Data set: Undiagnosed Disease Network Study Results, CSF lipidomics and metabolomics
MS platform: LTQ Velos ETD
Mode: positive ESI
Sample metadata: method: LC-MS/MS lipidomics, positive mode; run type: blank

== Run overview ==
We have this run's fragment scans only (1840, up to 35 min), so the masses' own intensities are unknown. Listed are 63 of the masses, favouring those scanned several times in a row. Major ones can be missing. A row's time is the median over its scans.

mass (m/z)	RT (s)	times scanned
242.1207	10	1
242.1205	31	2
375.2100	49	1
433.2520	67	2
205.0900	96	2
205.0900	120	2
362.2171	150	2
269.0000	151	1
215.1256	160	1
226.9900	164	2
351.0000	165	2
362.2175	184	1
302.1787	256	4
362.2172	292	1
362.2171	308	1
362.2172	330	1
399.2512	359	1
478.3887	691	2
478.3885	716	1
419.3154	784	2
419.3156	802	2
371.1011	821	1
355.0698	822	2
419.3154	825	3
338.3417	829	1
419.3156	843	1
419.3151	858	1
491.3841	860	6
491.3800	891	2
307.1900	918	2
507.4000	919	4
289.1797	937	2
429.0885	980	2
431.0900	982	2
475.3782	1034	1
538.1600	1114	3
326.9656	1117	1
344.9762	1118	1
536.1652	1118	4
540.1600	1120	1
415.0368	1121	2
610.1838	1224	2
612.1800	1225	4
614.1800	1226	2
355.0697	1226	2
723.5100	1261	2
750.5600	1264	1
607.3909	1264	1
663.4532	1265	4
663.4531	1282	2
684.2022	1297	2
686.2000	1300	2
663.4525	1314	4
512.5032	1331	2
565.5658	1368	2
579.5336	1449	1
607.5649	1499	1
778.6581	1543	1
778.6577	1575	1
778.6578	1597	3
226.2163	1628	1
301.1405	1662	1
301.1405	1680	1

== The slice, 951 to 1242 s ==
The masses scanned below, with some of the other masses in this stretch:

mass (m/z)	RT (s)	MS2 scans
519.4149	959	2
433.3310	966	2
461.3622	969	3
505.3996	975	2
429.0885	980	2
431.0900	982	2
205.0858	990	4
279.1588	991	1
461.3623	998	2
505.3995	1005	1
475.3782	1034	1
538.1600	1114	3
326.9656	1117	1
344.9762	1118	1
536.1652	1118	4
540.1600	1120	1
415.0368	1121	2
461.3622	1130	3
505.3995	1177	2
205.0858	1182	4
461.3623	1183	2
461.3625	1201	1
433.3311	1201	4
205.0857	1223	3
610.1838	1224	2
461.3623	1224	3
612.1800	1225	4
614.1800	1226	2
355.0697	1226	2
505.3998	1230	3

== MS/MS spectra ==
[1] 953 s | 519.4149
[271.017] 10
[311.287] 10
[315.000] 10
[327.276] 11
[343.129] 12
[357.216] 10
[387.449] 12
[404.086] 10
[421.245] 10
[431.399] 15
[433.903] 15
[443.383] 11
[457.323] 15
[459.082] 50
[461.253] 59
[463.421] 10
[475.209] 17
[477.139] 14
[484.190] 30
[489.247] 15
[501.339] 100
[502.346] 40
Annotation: Tentative composition C31H55N2O4+. This scan alone may not settle the call. Some main peaks are unassigned, so the spectrum may be mixed.

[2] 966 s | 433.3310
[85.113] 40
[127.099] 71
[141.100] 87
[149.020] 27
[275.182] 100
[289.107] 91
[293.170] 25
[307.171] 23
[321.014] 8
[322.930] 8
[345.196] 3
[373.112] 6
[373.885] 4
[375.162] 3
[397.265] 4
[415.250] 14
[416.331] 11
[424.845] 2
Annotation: Tentative composition C27H45O4+. This scan alone may not settle the call. Some main peaks are unassigned, so the spectrum may be mixed.

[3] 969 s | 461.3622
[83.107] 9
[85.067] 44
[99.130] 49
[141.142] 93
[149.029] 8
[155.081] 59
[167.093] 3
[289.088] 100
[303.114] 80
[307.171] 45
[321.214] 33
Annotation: The ion is C29H49O4+. This scan alone may not settle the call. Some main peaks are unassigned, so the spectrum may be mixed.

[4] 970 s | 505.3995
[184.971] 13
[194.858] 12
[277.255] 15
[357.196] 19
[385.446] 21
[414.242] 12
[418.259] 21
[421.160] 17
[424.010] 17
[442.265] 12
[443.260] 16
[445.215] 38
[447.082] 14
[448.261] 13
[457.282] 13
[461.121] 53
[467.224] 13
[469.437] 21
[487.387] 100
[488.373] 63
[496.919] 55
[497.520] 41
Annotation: Mass differences fit NH3 to 488.373, H2O to 487.387. Tentative composition C30H53N2O4+. Some main peaks are unassigned, so the spectrum may be mixed.

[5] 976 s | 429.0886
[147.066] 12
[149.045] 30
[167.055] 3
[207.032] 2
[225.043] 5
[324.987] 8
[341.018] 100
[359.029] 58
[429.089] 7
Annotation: Likely siloxane background ion. Estimated probability 0.95.

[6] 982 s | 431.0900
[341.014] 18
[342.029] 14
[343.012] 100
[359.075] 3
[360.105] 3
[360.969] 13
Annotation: Likely inorganic or metal-containing ion. This scan alone may not settle the call. Estimated probability 0.75.

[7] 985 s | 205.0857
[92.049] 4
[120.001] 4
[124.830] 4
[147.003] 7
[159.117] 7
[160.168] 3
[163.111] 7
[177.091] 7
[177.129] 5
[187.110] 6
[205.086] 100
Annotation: Mass differences fit CO to 177.091. Tentative composition C12H13O3+. This scan alone may not settle the call.

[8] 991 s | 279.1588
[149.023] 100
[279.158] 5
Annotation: Ion C16H23O4+, likely [M+H]+ of C16H22O4; structure open. Estimated probability 0.84. Likely class: Benzene and substituted derivatives.
Ranked candidates for C16H22O4 [M+H]+: Octyl hydrogen phthalate, CCCCCCCCOC(=O)c1ccccc1C(=O)O: 0.25; Dibutyl phthalate, CCCCOC(=O)c1ccccc1C(=O)OCCCC: 0.06; Diisobutyl phthalate, CC(C)COC(=O)c1ccccc1C(=O)OCC(C)C: 0.06; not listed: 0.63

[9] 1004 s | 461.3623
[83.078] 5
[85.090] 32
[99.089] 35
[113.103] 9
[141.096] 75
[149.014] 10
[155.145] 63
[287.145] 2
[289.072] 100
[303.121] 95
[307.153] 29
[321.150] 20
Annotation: The ion is C29H49O4+. This scan alone may not settle the call. Some main peaks are unassigned, so the spectrum may be mixed.

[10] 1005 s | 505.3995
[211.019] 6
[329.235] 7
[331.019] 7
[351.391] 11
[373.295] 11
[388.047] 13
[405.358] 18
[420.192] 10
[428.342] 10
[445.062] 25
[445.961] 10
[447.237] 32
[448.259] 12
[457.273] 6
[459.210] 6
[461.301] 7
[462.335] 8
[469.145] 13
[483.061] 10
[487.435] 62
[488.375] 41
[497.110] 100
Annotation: Mass differences fit NH3 to 488.375. Tentative composition C30H53N2O4+. This scan alone may not settle the call. Some main peaks are unassigned, so the spectrum may be mixed.

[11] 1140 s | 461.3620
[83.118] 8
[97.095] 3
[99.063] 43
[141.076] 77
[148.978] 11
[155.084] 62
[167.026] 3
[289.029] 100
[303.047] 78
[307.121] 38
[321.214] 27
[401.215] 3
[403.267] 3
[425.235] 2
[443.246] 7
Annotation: The ion is C29H49O4+. This scan alone may not settle the call. Some main peaks are unassigned, so the spectrum may be mixed.

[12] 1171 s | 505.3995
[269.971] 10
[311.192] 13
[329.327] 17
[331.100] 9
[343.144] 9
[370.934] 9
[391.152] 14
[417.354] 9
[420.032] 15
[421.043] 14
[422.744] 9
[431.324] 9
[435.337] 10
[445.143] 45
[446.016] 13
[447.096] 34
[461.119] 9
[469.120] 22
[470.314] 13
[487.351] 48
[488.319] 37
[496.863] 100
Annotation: Tentative composition C30H53N2O4+. This scan alone may not settle the call. Some main peaks are unassigned, so the spectrum may be mixed.

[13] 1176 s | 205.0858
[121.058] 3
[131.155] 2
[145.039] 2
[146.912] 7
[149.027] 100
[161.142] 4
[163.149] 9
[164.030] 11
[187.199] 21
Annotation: The ion is C12H13O3+. This scan alone may not settle the call. Some main peaks are unassigned, so the spectrum may be mixed.

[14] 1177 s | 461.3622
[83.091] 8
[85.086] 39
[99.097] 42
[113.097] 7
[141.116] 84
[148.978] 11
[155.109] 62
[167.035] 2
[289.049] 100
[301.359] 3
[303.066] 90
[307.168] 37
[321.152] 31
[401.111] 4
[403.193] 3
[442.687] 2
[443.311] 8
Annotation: Tentative composition C29H49O4+. This scan alone may not settle the call. Some main peaks are unassigned, so the spectrum may be mixed.

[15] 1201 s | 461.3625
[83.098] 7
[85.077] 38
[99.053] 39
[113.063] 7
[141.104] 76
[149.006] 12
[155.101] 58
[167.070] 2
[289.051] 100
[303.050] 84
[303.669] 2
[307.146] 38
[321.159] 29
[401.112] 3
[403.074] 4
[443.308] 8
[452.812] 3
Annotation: Tentative composition C29H49O4+. This scan alone may not settle the call. Some main peaks are unassigned, so the spectrum may be mixed.

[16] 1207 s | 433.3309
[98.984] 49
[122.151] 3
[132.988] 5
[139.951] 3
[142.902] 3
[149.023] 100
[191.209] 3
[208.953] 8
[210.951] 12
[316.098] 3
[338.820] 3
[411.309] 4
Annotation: Tentative composition C27H45O4+. Estimated probability 0.58.
Ranked candidates for C27H44O4 [M+H]+: 2-O-decyl 1-O-nonyl benzene-1,2-dicarboxylate, CCCCCCCCCCOC(=O)c1ccccc1C(=O)OCCCCCCCCC: 0.16; not listed: 0.84

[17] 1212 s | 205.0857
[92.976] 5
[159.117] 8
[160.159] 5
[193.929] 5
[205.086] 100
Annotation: The ion is C12H13O3+. This scan alone may not settle the call.

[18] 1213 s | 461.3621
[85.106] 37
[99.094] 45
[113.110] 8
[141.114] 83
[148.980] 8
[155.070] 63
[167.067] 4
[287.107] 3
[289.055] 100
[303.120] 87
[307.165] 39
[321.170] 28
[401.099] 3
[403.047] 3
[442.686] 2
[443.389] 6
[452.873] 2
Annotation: The ion is C29H49O4+. This scan alone may not settle the call. Some main peaks are unassigned, so the spectrum may be mixed.

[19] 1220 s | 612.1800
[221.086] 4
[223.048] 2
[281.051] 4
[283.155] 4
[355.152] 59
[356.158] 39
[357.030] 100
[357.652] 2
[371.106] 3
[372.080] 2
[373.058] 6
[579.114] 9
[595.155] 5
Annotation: Likely siloxane background ion. This scan alone may not settle the call. Estimated probability 0.93.

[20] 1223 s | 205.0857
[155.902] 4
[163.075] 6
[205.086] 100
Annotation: Mass differences fit C2H2O to 163.075. The ion is C12H13O3+. This scan alone may not settle the call. Estimated probability 0.94.

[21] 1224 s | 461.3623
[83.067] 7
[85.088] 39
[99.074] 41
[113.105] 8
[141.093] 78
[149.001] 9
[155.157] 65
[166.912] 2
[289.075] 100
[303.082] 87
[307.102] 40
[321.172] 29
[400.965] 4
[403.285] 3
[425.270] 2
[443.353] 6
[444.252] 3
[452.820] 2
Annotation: The ion is C29H49O4+. This scan alone may not settle the call. Some main peaks are unassigned, so the spectrum may be mixed.

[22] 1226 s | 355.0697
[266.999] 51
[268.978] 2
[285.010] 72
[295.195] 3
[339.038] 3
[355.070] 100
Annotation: Likely siloxane background ion. Estimated probability 0.95.

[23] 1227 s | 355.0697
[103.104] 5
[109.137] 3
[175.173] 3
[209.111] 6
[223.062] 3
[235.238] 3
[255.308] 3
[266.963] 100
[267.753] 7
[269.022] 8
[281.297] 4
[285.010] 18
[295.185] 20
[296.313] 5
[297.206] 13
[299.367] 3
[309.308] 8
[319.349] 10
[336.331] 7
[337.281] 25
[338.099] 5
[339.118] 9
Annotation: Likely siloxane background ion. This scan alone may not settle the call. Estimated probability 0.93.

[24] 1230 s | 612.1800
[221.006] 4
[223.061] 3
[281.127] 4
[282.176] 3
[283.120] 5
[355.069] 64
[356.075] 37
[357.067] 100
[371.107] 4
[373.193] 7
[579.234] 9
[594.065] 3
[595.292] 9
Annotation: Likely siloxane background ion. This scan alone may not settle the call. Estimated probability 0.88.

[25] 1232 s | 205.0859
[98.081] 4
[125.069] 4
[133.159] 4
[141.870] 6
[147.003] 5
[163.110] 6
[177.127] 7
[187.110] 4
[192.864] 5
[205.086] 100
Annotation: Tentative composition C12H13O3+. This scan alone may not settle the call.

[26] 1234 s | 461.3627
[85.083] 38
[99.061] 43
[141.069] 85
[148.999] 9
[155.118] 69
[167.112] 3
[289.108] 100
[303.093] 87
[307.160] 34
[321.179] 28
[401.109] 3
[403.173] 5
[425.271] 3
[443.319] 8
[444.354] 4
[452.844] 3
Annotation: The ion is C29H49O4+. This scan alone may not settle the call. Some main peaks are unassigned, so the spectrum may be mixed.

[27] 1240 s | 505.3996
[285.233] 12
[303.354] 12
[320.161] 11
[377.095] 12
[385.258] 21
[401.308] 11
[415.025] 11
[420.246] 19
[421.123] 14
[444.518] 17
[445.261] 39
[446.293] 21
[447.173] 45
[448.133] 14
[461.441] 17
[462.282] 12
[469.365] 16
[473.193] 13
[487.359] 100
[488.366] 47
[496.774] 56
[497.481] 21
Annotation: Tentative composition C30H53N2O4+. This scan alone may not settle the call. Some main peaks are unassigned, so the spectrum may be mixed.

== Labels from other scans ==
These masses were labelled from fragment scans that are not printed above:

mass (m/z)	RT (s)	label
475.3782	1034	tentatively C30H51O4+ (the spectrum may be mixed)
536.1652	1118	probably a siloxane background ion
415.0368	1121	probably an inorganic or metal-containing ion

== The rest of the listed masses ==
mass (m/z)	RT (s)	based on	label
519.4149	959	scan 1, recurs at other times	tentatively C31H55N2O4+ (the spectrum may be mixed) (perhaps background, or a peak's tail)
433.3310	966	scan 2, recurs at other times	tentatively C27H45O4+ (the spectrum may be mixed) (perhaps background, or a peak's tail)
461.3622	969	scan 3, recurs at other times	probably C29H49O4+ (the spectrum may be mixed) (perhaps background, or a peak's tail)
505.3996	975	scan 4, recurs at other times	tentatively C30H53N2O4+ (the spectrum may be mixed) (perhaps background, or a peak's tail)
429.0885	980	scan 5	probably a siloxane background ion
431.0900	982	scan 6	probably an inorganic or metal-containing ion
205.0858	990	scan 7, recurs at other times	tentatively C12H13O3+ (perhaps background, or a peak's tail)
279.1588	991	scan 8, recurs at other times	probably C16H22O4 [M+H]+ (perhaps background, or a peak's tail)
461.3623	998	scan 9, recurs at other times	probably C29H49O4+ (the spectrum may be mixed) (perhaps background, or a peak's tail)
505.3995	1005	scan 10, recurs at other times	tentatively C30H53N2O4+ (the spectrum may be mixed) (perhaps background, or a peak's tail)
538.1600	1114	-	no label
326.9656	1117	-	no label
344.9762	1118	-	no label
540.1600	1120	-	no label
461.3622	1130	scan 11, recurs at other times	probably C29H49O4+ (the spectrum may be mixed) (perhaps background, or a peak's tail)
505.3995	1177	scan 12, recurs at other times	tentatively C30H53N2O4+ (the spectrum may be mixed) (perhaps background, or a peak's tail)
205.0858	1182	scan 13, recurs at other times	probably C12H13O3+ (the spectrum may be mixed) (perhaps background, or a peak's tail)
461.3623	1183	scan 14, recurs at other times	tentatively C29H49O4+ (the spectrum may be mixed) (perhaps background, or a peak's tail)
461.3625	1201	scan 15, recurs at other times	tentatively C29H49O4+ (the spectrum may be mixed) (perhaps background, or a peak's tail)
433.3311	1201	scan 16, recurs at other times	tentatively C27H45O4+ (perhaps background, or a peak's tail)
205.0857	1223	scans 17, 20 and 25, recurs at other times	probably C12H13O3+ (perhaps background, or a peak's tail)
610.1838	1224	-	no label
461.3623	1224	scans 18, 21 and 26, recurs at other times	probably C29H49O4+ (the spectrum may be mixed) (perhaps background, or a peak's tail)
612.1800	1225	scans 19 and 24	probably a siloxane background ion
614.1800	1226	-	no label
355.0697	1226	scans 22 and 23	probably a siloxane background ion
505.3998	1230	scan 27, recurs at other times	tentatively C30H53N2O4+ (the spectrum may be mixed) (perhaps background, or a peak's tail)